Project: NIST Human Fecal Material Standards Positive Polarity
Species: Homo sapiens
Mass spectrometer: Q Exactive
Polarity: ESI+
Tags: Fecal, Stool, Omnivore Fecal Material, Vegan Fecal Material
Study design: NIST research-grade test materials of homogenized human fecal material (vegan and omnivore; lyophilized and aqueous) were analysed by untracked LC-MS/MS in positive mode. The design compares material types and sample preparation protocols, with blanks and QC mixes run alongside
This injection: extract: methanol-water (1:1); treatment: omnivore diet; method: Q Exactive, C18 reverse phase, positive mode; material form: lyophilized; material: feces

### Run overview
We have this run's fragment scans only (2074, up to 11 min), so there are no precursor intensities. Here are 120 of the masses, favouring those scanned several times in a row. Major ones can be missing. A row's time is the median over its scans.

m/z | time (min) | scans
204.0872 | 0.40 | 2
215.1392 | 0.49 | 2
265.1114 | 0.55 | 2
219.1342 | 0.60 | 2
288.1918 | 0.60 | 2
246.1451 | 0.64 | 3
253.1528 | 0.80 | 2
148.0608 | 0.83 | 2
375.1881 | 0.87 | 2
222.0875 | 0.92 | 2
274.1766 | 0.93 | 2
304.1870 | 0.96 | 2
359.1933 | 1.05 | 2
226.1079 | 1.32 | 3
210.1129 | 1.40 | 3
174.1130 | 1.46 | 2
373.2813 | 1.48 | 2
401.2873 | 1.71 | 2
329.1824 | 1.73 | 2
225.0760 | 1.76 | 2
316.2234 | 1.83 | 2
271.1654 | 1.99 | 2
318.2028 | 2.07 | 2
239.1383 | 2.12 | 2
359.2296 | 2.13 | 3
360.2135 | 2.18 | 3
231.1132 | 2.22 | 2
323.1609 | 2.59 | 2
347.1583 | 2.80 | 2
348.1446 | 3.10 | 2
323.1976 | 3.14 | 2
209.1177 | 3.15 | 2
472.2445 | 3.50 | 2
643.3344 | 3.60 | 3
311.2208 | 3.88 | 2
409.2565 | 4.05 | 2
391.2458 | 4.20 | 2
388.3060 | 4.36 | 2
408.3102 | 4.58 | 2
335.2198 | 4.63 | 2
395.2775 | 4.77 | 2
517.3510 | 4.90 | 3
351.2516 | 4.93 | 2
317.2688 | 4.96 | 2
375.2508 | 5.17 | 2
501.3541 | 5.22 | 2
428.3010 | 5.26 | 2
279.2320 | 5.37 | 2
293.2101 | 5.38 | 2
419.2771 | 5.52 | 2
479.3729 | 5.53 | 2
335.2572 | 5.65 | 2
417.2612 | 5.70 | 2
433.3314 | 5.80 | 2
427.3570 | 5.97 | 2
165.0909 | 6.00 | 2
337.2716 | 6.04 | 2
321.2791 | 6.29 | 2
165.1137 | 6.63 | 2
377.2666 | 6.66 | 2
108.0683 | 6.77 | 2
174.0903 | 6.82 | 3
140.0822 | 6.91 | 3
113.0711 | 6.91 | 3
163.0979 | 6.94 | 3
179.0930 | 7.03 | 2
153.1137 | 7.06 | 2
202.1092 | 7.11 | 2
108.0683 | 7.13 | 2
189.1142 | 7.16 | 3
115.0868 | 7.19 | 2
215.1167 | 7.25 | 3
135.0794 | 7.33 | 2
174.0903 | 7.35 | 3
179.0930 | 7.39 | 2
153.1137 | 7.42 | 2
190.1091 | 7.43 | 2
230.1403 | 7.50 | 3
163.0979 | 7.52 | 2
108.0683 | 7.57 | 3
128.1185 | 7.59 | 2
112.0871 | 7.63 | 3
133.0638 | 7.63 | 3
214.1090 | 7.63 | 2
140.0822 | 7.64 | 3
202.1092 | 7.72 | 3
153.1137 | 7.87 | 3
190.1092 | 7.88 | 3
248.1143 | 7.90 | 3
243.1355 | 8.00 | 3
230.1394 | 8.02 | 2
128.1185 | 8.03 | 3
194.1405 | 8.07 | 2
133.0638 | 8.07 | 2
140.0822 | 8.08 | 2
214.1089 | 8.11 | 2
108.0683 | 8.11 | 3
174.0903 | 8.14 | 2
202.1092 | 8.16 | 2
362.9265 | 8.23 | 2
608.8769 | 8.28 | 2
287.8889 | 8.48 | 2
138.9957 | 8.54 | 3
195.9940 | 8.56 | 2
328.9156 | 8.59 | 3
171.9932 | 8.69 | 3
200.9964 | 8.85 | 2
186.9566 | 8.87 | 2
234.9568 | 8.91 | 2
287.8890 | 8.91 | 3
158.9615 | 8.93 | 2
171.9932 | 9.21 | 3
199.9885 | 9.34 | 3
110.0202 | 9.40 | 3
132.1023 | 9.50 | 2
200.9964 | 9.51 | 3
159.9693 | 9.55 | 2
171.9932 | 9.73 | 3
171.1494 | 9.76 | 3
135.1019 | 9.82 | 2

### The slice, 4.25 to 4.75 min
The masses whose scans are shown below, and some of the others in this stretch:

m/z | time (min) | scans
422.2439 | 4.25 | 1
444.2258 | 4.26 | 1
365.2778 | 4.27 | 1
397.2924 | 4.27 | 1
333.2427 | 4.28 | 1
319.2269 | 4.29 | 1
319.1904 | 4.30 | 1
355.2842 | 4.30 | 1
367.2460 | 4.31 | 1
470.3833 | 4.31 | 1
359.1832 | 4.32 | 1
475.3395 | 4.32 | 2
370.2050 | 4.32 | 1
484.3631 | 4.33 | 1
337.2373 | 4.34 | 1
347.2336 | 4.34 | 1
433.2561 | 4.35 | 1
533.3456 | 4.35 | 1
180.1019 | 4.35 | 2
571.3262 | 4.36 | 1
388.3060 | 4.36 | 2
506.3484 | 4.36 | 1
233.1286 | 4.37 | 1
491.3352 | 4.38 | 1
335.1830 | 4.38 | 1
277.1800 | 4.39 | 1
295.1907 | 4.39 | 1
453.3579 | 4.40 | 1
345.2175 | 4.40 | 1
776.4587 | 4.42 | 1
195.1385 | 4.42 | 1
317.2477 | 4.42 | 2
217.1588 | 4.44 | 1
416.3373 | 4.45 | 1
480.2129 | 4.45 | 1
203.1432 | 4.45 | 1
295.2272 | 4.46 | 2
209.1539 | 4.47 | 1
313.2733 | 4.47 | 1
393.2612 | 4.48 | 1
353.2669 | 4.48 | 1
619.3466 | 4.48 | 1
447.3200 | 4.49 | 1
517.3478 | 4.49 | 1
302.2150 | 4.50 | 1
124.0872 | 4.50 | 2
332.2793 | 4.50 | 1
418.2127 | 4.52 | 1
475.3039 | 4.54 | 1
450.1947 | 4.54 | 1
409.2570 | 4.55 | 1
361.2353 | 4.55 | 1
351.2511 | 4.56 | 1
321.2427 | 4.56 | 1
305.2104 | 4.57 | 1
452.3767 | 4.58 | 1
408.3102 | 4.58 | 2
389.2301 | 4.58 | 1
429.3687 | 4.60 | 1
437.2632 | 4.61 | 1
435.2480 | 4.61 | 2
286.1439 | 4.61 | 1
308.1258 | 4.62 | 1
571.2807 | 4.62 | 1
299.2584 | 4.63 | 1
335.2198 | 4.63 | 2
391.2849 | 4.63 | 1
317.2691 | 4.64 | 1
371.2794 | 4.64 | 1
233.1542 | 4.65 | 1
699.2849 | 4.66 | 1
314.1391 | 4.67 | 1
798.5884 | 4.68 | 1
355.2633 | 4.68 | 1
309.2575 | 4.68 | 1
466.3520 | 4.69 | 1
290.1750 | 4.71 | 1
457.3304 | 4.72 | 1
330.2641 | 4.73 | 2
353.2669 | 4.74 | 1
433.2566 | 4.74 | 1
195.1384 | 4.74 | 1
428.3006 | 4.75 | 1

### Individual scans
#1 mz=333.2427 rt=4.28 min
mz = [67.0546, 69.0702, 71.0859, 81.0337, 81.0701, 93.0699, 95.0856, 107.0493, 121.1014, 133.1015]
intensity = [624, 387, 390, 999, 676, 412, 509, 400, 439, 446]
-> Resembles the [M+H-H2O]+ spectrum of FA 18:4;O (m/z 275.2006); the precursor differs by +C3H6O. That gives C21H33O3+. The formula is firmer than the structure.
Annotated peaks:
- 67.0546 C5H7+
- 69.0702 C5H9+
- 81.0701 C6H9+
- 93.0699 C7H9+
- 95.0856 C7H11+
- 107.0493 C7H7O+
- 121.1014 C9H13+
- 133.1015 C10H13+

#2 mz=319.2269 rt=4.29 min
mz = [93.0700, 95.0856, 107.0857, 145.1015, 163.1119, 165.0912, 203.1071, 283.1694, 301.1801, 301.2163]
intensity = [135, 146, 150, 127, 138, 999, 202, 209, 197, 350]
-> Composition C20H31O3+; not identified further. Estimated probability 0.99.
Annotated peaks:
- 93.0700 C7H9+
- 95.0856 C7H11+
- 107.0857 C8H11+
- 145.1015 C11H13+
- 163.1119 C11H15O+
- 165.0912 C10H13O2+
- 203.1071 C13H15O2+
- 301.2163 C20H29O2+ (H2O lost)

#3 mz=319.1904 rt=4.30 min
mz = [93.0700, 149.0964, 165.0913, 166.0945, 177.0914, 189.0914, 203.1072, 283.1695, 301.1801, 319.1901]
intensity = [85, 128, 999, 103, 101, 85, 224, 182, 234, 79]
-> Composition C19H27O4+; not identified further. Estimated probability 1.00.
Annotated peaks:
- 93.0700 C7H9+
- 149.0964 C10H13O+
- 165.0913 C10H13O2+
- 177.0914 C11H13O2+
- 189.0914 C12H13O2+
- 203.1072 C13H15O2+
- 283.1695 C19H23O2+ (2 H2O lost)
- 301.1801 C19H25O3+ (H2O lost)
- 319.1901 C19H27O4+ precursor

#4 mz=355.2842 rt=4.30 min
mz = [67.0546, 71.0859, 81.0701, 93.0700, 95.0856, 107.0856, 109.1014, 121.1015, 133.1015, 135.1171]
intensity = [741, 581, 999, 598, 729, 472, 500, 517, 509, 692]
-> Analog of MG 18:3; mass difference +2.0157, +H2. So [M+H]+ of C21H38O4. Probably two more hydrogens (a reduced form); the site is not known. The scaffold is a hypothesis.
Annotated peaks:
- 67.0546 C5H7+
- 71.0859 C5H11+
- 81.0701 C6H9+
- 93.0700 C7H9+
- 95.0856 C7H11+
- 107.0856 C8H11+
- 109.1014 C8H13+
- 121.1015 C9H13+
- 133.1015 C10H13+
- 135.1171 C10H15+

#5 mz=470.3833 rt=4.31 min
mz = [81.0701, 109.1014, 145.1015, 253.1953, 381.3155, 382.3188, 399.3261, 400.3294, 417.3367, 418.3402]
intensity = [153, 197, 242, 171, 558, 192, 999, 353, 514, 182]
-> Likely formula C27H48O5 ([M+NH4]+, ion C27H52NO5+). Estimated probability 0.99. Likely class: Steroids and steroid derivatives.
Annotated peaks:
- 81.0701 C6H9+
- 109.1014 C8H13+
- 145.1015 C11H13+
- 253.1953 C19H25+
- 381.3155 C27H41O+
- 399.3261 C27H43O2+
- 417.3367 C27H45O3+ (2 H2O + NH3 lost)
Possible structures for C27H48O5 [M+NH4]+ (probability):
- 5beta-Bufol, CC(CCCC(C)(O)CO)C1CCC2C3C(O)CC4CC(O)CCC4(C)C3CC(O)C12C (0.14)
- 5b-Cholestane-3a,7a,12a,24,25-pentol, CC(CCC(O)C(C)(C)O)C1CCC2C3C(O)CC4CC(O)CCC4(C)C3CC(O)C12C (0.08)
- 5b-Cholestane-3a,7a,12a,23R,25-pentol, CC(CC(O)CC(C)(C)O)C1CCC2C3C(O)CC4CC(O)CCC4(C)C3CC(O)C12C (0.05)
- 5beta-cholestane-3alpha,7alpha,12alpha,24,26-pentol, CC(CO)C(O)CCC(C)C1CCC2C3C(O)CC4CC(O)CCC4(C)C3CC(O)C12C (0.04)
- not listed (0.69)

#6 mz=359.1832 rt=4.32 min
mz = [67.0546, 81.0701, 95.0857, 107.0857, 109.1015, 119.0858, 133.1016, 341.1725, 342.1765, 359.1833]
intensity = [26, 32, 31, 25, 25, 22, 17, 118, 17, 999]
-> Likely formula C19H28O5 ([M+Na]+, ion C19H28NaO5+). Estimated probability 0.93.
Annotated peaks:
- 67.0546 C5H7+
- 81.0701 C6H9+
- 95.0857 C7H11+
- 107.0857 C8H11+
- 109.1015 C8H13+
- 119.0858 C9H11+
- 133.1016 C10H13+
- 341.1725 C19H26NaO4+ (H2O lost)
- 359.1833 C19H28NaO5+ precursor

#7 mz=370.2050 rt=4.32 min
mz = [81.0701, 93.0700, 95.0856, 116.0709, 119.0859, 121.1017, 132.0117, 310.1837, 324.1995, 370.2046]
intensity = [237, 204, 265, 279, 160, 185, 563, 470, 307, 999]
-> Likely formula C19H31NO4S ([M+H]+, ion C19H32NO4S+). Estimated probability 0.86. Likely class: Carboxylic acids and derivatives.
Annotated peaks:
- 81.0701 C6H9+
- 93.0700 C7H9+
- 95.0856 C7H11+
- 116.0709 C5H10NO2+
- 119.0859 C9H11+
- 121.1017 C9H13+
- 132.0117 C4H6NO2S+
- 310.1837 C17H28NO2S+ (C2H4O2 lost)
- 324.1995 C18H30NO2S+ (CH2O2 lost)
- 370.2046 C19H32NO4S+ precursor

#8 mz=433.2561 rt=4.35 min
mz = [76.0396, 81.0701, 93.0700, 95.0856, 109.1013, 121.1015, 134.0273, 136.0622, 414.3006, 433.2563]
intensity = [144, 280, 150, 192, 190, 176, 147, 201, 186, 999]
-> Likely formula C23H38O6 ([M+Na]+, ion C23H38NaO6+). Estimated probability 0.76.
Annotated peaks:
- 81.0701 C6H9+
- 93.0700 C7H9+
- 95.0856 C7H11+
- 109.1013 C8H13+
- 121.1015 C9H13+
- 433.2563 C23H38NaO6+ precursor

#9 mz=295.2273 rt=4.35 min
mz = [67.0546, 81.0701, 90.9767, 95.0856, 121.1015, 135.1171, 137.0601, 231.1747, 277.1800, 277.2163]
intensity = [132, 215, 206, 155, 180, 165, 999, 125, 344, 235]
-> Composition C18H31O3+; not identified further. Estimated probability 1.00.
Annotated peaks:
- 67.0546 C5H7+
- 81.0701 C6H9+
- 95.0856 C7H11+
- 121.1015 C9H13+
- 135.1171 C10H15+
- 137.0601 C8H9O2+
- 231.1747 C16H23O+
- 277.2163 C18H29O2+ (H2O lost)

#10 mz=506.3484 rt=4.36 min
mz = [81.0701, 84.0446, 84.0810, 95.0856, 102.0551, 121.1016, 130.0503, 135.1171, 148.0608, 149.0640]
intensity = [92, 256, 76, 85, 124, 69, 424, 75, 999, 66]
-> Composition C29H48NO6+; not identified further. Estimated probability 0.96.
Annotated peaks:
- 81.0701 C6H9+
- 84.0446 C4H6NO+
- 84.0810 C5H10N+
- 95.0856 C7H11+
- 102.0551 C4H8NO2+
- 121.1016 C9H13+
- 130.0503 C5H8NO3+
- 135.1171 C10H15+
- 148.0608 C5H10NO4+

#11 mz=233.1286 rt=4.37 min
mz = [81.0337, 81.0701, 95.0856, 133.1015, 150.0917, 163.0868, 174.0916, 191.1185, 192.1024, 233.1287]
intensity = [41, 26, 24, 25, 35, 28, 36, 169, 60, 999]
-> Composition C13H17N2O2+; not identified further. Estimated probability 1.00.
Annotated peaks:
- 81.0337 C5H5O+
- 81.0701 C6H9+
- 95.0856 C7H11+
- 133.1015 C10H13+
- 150.0917 C9H12NO+ (C4H5NO lost)
- 163.0868 C9H11N2O+ (C4H6O lost)
- 174.0916 C11H12NO+ (C2H5NO lost)
- 191.1185 C11H15N2O+ (C2H2O lost)
- 192.1024 C11H14NO2+ (C2H3N lost)
- 233.1287 C13H17N2O2+ precursor

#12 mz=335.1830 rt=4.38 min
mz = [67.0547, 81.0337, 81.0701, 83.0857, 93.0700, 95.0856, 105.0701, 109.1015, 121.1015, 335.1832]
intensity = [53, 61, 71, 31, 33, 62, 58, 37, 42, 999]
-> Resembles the [M+Na]+ spectrum of 5-(4-acetyloxy-3-hydroxy-2,5,5,8a-tetramethyl-3,4,4a,6,7,8-hexahydronaphthalen-1-yl)-3-methylpentanoic acid (CC(=O)OC1C(O)C(C)=C(CCC(C)CC(=O)O)C2(C)CCCC(C)(C)C12, m/z 403.2455); the precursor differs by -C5H8. Ion C17H28NaO5+, neutral C17H28O5. The formula is firmer than the structure.
Annotated peaks:
- 67.0547 C5H7+
- 81.0701 C6H9+
- 83.0857 C6H11+
- 93.0700 C7H9+
- 95.0856 C7H11+
- 105.0701 C8H9+
- 109.1015 C8H13+
- 121.1015 C9H13+
- 335.1832 C17H28NaO5+ precursor

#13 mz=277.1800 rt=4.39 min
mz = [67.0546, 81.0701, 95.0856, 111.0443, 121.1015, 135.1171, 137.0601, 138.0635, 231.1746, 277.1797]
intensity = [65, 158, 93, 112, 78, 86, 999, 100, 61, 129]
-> Composition C17H25O3+; not identified further. Estimated probability 1.00.
Annotated peaks:
- 67.0546 C5H7+
- 81.0701 C6H9+
- 95.0856 C7H11+
- 111.0443 C6H7O2+
- 121.1015 C9H13+
- 135.1171 C10H15+
- 137.0601 C8H9O2+
- 231.1746 C16H23O+ (CH2O2 lost)
- 277.1797 C17H25O3+ precursor

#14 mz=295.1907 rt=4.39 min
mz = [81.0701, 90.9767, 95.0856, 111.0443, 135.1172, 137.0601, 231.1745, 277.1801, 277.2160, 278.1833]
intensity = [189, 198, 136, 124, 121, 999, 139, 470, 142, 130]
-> Composition C17H27O4+; not identified further. Estimated probability 0.99.
Annotated peaks:
- 81.0701 C6H9+
- 95.0856 C7H11+
- 111.0443 C6H7O2+
- 135.1172 C10H15+
- 137.0601 C8H9O2+
- 231.1745 C16H23O+ (CH2O2 + H2O lost)
- 277.1801 C17H25O3+ (H2O lost)

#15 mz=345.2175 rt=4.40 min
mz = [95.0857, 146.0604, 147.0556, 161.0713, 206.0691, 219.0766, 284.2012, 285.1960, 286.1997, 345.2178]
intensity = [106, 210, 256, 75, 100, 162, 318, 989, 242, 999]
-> Likely formula C20H28N2O3 ([M+H]+, ion C20H29N2O3+). Estimated probability 0.82.
Annotated peaks:
- 95.0857 C7H11+
- 146.0604 C9H8NO+
- 147.0556 C8H7N2O+
- 161.0713 C9H9N2O+
- 206.0691 C10H10N2O3+•
- 219.0766 C11H11N2O3+
- 284.2012 C19H26NO+ (CH3NO2 lost)
- 285.1960 C18H25N2O+ (C2H4O2 lost)
- 345.2178 C20H29N2O3+ precursor

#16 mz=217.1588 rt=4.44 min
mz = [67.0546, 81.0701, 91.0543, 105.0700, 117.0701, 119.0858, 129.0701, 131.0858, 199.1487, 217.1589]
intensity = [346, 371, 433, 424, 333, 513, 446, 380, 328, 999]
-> Composition C15H21O+; not identified further. Estimated probability 1.00.
Annotated peaks:
- 67.0546 C5H7+
- 81.0701 C6H9+
- 91.0543 C7H7+
- 105.0700 C8H9+
- 117.0701 C9H9+
- 119.0858 C9H11+ (C6H10O lost)
- 129.0701 C10H9+ (C5H12O lost)
- 131.0858 C10H11+ (C5H10O lost)
- 199.1487 C15H19+ (H2O lost)
- 217.1589 C15H21O+ precursor

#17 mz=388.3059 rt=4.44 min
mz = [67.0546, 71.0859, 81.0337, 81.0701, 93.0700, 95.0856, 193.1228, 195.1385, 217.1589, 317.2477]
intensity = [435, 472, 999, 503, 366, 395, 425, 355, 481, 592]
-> Likely formula C21H38O5 ([M+NH4]+, ion C21H42NO5+). Estimated probability 0.96. Likely class: Fatty Acyls.
Annotated peaks:
- 67.0546 C5H7+
- 71.0859 C5H11+
- 81.0337 C5H5O+
- 81.0701 C6H9+
- 93.0700 C7H9+
- 95.0856 C7H11+
- 193.1228 C12H17O2+
- 195.1385 C12H19O2+
- 317.2477 C21H33O2+

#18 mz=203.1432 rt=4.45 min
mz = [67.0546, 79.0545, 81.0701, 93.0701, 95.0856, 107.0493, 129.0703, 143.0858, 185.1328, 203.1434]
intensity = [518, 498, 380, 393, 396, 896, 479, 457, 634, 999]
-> Composition C14H19O+; not identified further. Estimated probability 1.00.
Annotated peaks:
- 67.0546 C5H7+
- 79.0545 C6H7+
- 81.0701 C6H9+
- 93.0701 C7H9+
- 95.0856 C7H11+
- 107.0493 C7H7O+ (C7H12 lost)
- 129.0703 C10H9+ (C4H10O lost)
- 143.0858 C11H11+ (C3H8O lost)
- 185.1328 C14H17+ (H2O lost)
- 203.1434 C14H19O+ precursor

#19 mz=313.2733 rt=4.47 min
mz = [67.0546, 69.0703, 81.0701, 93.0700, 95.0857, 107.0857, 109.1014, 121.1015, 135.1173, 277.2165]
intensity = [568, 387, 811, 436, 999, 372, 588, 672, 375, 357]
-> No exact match. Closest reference: FA 18:2;O ([M+H]+ 297.2424), shifted by +16.0313 (+CH4). Formula C19H36O3, [M+H]+. Treat the relationship as a lead only.
Annotated peaks:
- 67.0546 C5H7+
- 69.0703 C5H9+
- 81.0701 C6H9+
- 93.0700 C7H9+
- 95.0857 C7H11+
- 107.0857 C8H11+
- 109.1014 C8H13+
- 121.1015 C9H13+
- 135.1173 C10H15+

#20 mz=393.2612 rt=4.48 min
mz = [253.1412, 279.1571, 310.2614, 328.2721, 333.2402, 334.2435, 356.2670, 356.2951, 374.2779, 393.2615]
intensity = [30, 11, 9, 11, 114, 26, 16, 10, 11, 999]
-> Likely formula C21H38O5 ([M+Na]+, ion C21H38NaO5+). Estimated probability 0.97.
Annotated peaks:
- 253.1412 C12H22NaO4+
- 279.1571 C14H24NaO4+
- 333.2402 C19H34NaO3+ (C2H4O2 lost)
- 393.2615 C21H38NaO5+ precursor

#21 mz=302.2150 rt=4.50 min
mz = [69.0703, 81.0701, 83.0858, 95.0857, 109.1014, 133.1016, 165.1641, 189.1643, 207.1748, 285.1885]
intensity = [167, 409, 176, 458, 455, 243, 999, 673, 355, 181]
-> Best ion formula, uncertain: C16H32NO2S+. Estimated probability 0.81.
Annotated peaks:
- 69.0703 C5H9+
- 81.0701 C6H9+
- 83.0858 C6H11+
- 95.0857 C7H11+
- 109.1014 C8H13+
- 133.1016 C10H13+
- 165.1641 C12H21+
- 189.1643 C14H21+
- 207.1748 C14H23O+
- 285.1885 C16H29O2S+ (NH3 lost)

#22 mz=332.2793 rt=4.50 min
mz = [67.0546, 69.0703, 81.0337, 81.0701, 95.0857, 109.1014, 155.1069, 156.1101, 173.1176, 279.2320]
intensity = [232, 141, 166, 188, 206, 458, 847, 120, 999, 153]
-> Likely formula C18H34O4 ([M+NH4]+, ion C18H38NO4+). Estimated probability 0.85. Likely class: Fatty Acyls.
Annotated peaks:
- 67.0546 C5H7+
- 69.0703 C5H9+
- 81.0337 C5H5O+
- 81.0701 C6H9+
- 95.0857 C7H11+
- 109.1014 C8H13+
- 155.1069 C9H15O2+
- 173.1176 C9H17O3+
- 279.2320 C18H31O2+ (2 H2O + NH3 lost)

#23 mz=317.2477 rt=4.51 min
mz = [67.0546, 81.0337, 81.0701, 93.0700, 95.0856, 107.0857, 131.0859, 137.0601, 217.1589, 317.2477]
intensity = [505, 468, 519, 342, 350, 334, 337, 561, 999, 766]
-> Composition C21H33O2+; not identified further. Estimated probability 1.00.
Annotated peaks:
- 67.0546 C5H7+
- 81.0337 C5H5O+
- 81.0701 C6H9+
- 93.0700 C7H9+
- 95.0856 C7H11+
- 107.0857 C8H11+
- 131.0859 C10H11+
- 137.0601 C8H9O2+
- 217.1589 C15H21O+
- 317.2477 C21H33O2+ precursor

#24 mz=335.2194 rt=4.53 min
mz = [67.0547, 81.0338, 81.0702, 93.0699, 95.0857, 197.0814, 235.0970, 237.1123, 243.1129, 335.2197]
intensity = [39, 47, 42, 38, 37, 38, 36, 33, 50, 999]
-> Likely formula C18H32O4 ([M+Na]+, ion C18H32NaO4+). Estimated probability 0.84.
Annotated peaks:
- 67.0547 C5H7+
- 81.0338 C5H5O+
- 81.0702 C6H9+
- 93.0699 C7H9+
- 95.0857 C7H11+
- 335.2197 C18H32NaO4+ precursor

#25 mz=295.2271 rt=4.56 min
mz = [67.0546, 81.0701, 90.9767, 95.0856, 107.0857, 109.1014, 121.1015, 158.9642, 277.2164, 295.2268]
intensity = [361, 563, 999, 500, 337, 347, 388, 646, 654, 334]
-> Composition C18H31O3+; not identified further. Estimated probability 1.00.
Annotated peaks:
- 67.0546 C5H7+
- 81.0701 C6H9+
- 95.0856 C7H11+
- 107.0857 C8H11+
- 109.1014 C8H13+
- 121.1015 C9H13+
- 277.2164 C18H29O2+ (H2O lost)
- 295.2268 C18H31O3+ precursor

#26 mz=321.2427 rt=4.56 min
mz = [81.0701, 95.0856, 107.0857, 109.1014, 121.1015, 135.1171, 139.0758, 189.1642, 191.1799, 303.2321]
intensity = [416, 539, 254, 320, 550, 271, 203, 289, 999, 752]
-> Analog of Sclareolide (CC1(C)CCCC2(C)C1CCC1(C)OC(=O)CC12); mass difference +70.0419, +C4H6O. Formula C20H32O3, [M+H]+. The link is tentative.
Annotated peaks:
- 81.0701 C6H9+
- 95.0856 C7H11+
- 107.0857 C8H11+
- 109.1014 C8H13+
- 121.1015 C9H13+
- 135.1171 C10H15+
- 139.0758 C8H11O2+
- 189.1642 C14H21+
- 191.1799 C14H23+
- 303.2321 C20H31O2+ (H2O lost)

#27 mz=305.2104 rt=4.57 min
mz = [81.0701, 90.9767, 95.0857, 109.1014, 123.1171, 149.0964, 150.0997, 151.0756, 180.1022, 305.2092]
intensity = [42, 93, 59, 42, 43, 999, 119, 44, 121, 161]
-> Likely formula C19H28O3 ([M+H]+, ion C19H29O3+). Estimated probability 0.97.
Annotated peaks:
- 81.0701 C6H9+
- 95.0857 C7H11+
- 109.1014 C8H13+
- 123.1171 C9H15+
- 149.0964 C10H13O+
- 151.0756 C9H11O2+
- 305.2092 C19H29O3+ precursor
Possible structures for C19H28O3 [M+H]+ (probability):
- Cc1cc(C)c2c(c1C)OC(C)(CCCC(C)C(=O)O)CC2 (in silico) (0.15)
- not listed (0.85)

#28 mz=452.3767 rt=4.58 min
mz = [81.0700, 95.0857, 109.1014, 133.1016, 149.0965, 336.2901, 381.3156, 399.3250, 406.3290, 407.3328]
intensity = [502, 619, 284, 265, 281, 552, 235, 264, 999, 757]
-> By mass alone: 149.0965 C10H13O+, 133.1016 C10H13+, 109.1014 C8H13+, 95.0857 C7H11+, 81.0700 C6H9+. No formula scored well. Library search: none.

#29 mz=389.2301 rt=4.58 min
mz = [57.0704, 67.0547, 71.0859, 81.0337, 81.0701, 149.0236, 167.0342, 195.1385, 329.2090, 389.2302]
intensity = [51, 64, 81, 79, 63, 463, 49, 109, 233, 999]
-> Likely formula C21H34O5 ([M+Na]+, ion C21H34NaO5+). Estimated probability 0.97.
Annotated peaks:
- 57.0704 C4H9+
- 67.0547 C5H7+
- 71.0859 C5H11+
- 81.0337 C5H5O+
- 81.0701 C6H9+
- 149.0236 C8H5O3+
- 167.0342 C8H7O4+
- 195.1385 C12H19O2+
- 329.2090 C19H30NaO3+ (C2H4O2 lost)
- 389.2302 C21H34NaO5+ precursor

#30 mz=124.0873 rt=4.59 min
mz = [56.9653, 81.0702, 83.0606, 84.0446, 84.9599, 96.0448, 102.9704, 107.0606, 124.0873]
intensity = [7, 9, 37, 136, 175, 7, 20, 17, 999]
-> Best ion formula, uncertain: C6H10N3+. The call may need more than this one scan.

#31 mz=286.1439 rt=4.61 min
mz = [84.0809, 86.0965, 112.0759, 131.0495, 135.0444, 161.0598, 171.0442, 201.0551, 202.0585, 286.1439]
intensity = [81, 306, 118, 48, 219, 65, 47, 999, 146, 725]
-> C17H19NO3, seen as [M+H]+. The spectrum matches Piperine, O=C(C=CC=Cc1ccc2c(c1)OCO2)N1CCCCC1 (MSI level 2). Class: Alkaloids and derivatives.
Annotated peaks:
- 84.0809 C5H10N+ tetrahydropyridinium (piperidine type)
- 86.0965 C5H12N+
- 112.0759 C6H10NO+
- 135.0444 C8H7O2+
- 171.0442 C11H7O2+
- 201.0551 C12H9O3+ (C5H11N lost)
- 286.1439 C17H20NO3+ precursor

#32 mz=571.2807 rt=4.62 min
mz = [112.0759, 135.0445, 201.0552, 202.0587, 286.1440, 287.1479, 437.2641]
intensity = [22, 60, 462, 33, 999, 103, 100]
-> Elutes with scan 31, and the two masses fit one molecule, C17H19NO3, as [M+H]+ there and [2M+H]+ here. That would make the ion C34H39N2O6+.
Annotated peaks:
- 135.0445 C8H7O2+
- 201.0552 C12H9O3+
- 286.1440 C17H20NO3+

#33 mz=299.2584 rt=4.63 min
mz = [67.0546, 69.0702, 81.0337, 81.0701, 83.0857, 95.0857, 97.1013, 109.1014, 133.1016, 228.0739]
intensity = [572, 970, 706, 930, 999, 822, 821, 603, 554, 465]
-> Composition C18H35O3+; not identified further. Estimated probability 1.00.
Annotated peaks:
- 67.0546 C5H7+
- 69.0702 C5H9+
- 81.0337 C5H5O+
- 81.0701 C6H9+
- 83.0857 C6H11+
- 95.0857 C7H11+
- 97.1013 C7H13+
- 109.1014 C8H13+
- 133.1016 C10H13+

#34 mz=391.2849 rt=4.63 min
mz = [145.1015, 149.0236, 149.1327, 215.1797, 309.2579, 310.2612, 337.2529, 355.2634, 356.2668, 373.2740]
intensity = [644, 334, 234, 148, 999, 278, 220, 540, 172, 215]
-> Level 2: 12-Ketolithocholic acid | C24H38O4 | [M+H]+ | CC(CCC(=O)O)C1CCC2C3CCC4CC(O)CCC4(C)C3CC(=O)C12C. Class: Steroids and steroid derivatives.
Annotated peaks:
- 145.1015 C11H13+
- 149.1327 C11H17+
- 215.1797 C16H23+
- 309.2579 C23H33+
- 337.2529 C24H33O+ (3 H2O lost)
- 355.2634 C24H35O2+ (2 H2O lost)
- 373.2740 C24H37O3+ (H2O lost)

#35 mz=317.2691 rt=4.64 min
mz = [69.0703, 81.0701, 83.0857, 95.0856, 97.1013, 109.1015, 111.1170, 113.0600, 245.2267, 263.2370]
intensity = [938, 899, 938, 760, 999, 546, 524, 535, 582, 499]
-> [M+H]+ of C18H36O4; probably 9,10-Dihydroxystearic acid, CCCCCCCCC(O)C(O)CCCCCCCC(=O)O or a near isomer. Estimated probability 0.83. Likely class: Fatty Acyls.
Annotated peaks:
- 69.0703 C5H9+
- 81.0701 C6H9+
- 83.0857 C6H11+
- 95.0856 C7H11+
- 97.1013 C7H13+
- 109.1015 C8H13+
- 111.1170 C8H15+
- 113.0600 C6H9O2+
- 245.2267 C18H29+
- 263.2370 C18H31O+ (3 H2O lost)

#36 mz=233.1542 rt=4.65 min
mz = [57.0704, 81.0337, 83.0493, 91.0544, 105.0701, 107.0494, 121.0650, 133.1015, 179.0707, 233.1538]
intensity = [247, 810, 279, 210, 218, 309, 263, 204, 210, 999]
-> Composition C15H21O2+; not identified further. Estimated probability 1.00.
Annotated peaks:
- 57.0704 C4H9+
- 81.0337 C5H5O+
- 83.0493 C5H7O+
- 91.0544 C7H7+
- 105.0701 C8H9+
- 107.0494 C7H7O+
- 121.0650 C8H9O+
- 133.1015 C10H13+
- 233.1538 C15H21O2+ precursor

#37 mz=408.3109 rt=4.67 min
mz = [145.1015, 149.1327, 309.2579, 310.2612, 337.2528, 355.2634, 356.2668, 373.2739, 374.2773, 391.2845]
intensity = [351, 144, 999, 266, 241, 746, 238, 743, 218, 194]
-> Formula C24H38O4, ion [M+NH4]+. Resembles 12-Ketolithocholic acid (C1(O)CCC2(C)C(CCC3C2CC(=O)C2(C)C(C(C)CCC(=O)O)CCC32)C1) but not peak for peak; possibly an isomer. Belongs to Steroids and steroid derivatives.
Annotated peaks:
- 145.1015 C11H13+
- 149.1327 C11H17+
- 309.2579 C23H33+
- 337.2528 C24H33O+
- 355.2634 C24H35O2+ (2 H2O + NH3 lost)
- 373.2739 C24H37O3+ (H2O + NH3 lost)
- 391.2845 C24H39O4+ (NH3 lost)

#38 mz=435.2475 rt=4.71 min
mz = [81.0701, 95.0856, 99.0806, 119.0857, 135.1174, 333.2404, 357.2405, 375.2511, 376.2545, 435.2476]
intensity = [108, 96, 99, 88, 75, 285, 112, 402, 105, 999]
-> Comes out with scan 37, and the two masses fit one molecule, C24H38O4, as [M+NH4]+ there and [M+2Na-H]+ here. Without that clue: By mass alone: 135.1174 C10H15+, 119.0857 C9H11+, 99.0806 C6H11O+, 95.0856 C7H11+, 81.0701 C6H9+. No formula scored well. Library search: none.

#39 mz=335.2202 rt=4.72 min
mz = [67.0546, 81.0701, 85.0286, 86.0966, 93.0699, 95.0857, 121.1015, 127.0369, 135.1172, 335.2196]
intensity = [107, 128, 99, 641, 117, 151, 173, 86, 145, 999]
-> By mass alone: 135.1172 C10H15+, 121.1015 C9H13+, 95.0857 C7H11+, 93.0699 C7H9+, 86.0966 C5H12N+, 85.0286 C4H5O2+, 81.0701 C6H9+, 67.0546 C5H7+. Commonly read as 86.0966 (leucine or isoleucine immonium), though other structures fit. No formula scored well. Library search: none.

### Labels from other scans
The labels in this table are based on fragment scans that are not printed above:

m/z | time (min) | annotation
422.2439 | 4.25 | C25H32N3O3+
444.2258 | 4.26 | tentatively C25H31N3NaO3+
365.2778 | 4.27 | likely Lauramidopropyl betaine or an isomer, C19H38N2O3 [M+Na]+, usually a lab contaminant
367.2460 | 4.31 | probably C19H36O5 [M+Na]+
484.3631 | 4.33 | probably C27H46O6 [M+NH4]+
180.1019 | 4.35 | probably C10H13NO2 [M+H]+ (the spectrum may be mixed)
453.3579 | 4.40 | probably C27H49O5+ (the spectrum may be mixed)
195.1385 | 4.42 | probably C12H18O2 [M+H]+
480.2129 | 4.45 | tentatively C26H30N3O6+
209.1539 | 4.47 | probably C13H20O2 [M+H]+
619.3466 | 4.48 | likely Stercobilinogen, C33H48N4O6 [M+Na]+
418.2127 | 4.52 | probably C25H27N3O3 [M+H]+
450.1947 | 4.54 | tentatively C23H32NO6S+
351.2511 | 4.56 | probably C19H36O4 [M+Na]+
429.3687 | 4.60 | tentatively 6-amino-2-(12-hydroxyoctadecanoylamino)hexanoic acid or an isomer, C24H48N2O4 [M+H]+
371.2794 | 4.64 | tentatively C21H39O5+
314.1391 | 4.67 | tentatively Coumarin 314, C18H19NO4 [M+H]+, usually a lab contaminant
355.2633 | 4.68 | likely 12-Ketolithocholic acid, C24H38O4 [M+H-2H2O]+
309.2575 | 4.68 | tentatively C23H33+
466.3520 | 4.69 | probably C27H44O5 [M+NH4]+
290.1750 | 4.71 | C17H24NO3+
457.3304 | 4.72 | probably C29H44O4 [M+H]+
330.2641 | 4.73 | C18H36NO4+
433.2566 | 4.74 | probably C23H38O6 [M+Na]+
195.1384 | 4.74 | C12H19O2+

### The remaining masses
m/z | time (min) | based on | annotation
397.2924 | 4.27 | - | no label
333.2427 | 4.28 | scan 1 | C21H33O3+
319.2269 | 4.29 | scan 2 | C20H31O3+
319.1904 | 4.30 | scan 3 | C19H27O4+
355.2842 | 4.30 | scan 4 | probably C21H38O4 [M+H]+
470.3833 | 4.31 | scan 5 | probably C27H48O5 [M+NH4]+
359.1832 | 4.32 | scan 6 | probably C19H28O5 [M+Na]+
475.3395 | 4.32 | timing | probably [M+Na]+ of the molecule that gives 470.3833 (C27H48O5)
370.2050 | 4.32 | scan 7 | probably C19H31NO4S [M+H]+
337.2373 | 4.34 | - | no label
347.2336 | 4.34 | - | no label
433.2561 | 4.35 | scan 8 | probably C23H38O6 [M+Na]+
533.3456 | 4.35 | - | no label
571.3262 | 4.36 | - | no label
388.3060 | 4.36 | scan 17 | probably C21H38O5 [M+NH4]+
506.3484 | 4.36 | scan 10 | C29H48NO6+
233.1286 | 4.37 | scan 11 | C13H17N2O2+
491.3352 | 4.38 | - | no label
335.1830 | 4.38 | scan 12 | probably C17H28O5 [M+Na]+
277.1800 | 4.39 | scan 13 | C17H25O3+
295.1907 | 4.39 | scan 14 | C17H27O4+
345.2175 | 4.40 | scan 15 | probably C20H28N2O3 [M+H]+
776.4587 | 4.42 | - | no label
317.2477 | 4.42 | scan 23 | C21H33O2+
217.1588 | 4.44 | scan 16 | C15H21O+
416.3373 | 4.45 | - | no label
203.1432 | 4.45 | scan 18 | C14H19O+
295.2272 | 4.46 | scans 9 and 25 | C18H31O3+
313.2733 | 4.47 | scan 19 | probably C19H36O3 [M+H]+
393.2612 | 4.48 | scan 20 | probably C21H38O5 [M+Na]+
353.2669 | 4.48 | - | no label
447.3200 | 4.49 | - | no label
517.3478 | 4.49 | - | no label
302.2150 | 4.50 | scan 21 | tentatively C16H32NO2S+
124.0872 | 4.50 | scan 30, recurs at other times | tentatively C6H10N3+ (perhaps background, or a peak's tail)
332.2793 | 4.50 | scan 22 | probably C18H34O4 [M+NH4]+
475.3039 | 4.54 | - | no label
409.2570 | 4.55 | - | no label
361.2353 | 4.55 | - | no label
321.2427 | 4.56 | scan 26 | probably C20H32O3 [M+H]+
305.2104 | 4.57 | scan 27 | probably C19H28O3 [M+H]+
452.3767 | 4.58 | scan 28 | no label
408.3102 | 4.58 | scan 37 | tentatively 12-Ketolithocholic acid or an isomer, C24H38O4 [M+NH4]+
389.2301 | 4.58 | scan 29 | probably C21H34O5 [M+Na]+
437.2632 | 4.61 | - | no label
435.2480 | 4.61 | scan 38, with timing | probably [M+2Na-H]+ of the molecule that gives 408.3102 (tentatively 12-Ketolithocholic acid or an isomer)
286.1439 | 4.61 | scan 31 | putatively Piperine, C17H19NO3 [M+H]+
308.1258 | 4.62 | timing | probably [M+Na]+ of the molecule that gives 286.1439 (putatively Piperine)
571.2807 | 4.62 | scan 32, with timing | probably [2M+H]+ of the molecule that gives 286.1439 (putatively Piperine)
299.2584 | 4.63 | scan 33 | C18H35O3+
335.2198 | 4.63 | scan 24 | probably C18H32O4 [M+Na]+
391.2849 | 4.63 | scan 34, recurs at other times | putatively 12-Ketolithocholic acid, C24H38O4 [M+H]+ (perhaps background, or a peak's tail)
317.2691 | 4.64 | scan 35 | likely 9,10-Dihydroxystearic acid or an isomer, C18H36O4 [M+H]+
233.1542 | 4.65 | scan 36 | C15H21O2+
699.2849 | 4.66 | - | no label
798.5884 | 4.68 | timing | probably [2M+NH4]+ of the molecule that gives 355.2633 (likely 12-Ketolithocholic acid)
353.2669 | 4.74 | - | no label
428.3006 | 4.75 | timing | probably [M+NH4]+ of the molecule that gives 433.2566 (C23H38O6)

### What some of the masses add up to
- At 4.31 min, 2 masses probably come from one molecule, C27H48O5: 470.3833 [M+NH4]+ and 475.3395 [M+Na]+.
- At 4.58 min, 2 masses probably come from one molecule, tentatively 12-Ketolithocholic acid or an isomer (C24H38O4): 408.3102 [M+NH4]+ and 435.2480 [M+2Na-H]+.
- At 4.61 min, 3 masses probably come from one molecule, putatively Piperine (C17H19NO3): 286.1439 [M+H]+, 308.1258 [M+Na]+ and 571.2807 [2M+H]+.
- At 4.68 min, 2 masses probably come from one molecule, likely 12-Ketolithocholic acid (C24H38O4): 355.2633 [M+H-2H2O]+ and 798.5884 [2M+NH4]+.
- At 4.74 min, 2 masses probably come from one molecule, C23H38O6: 433.2566 [M+Na]+ and 428.3006 [M+NH4]+.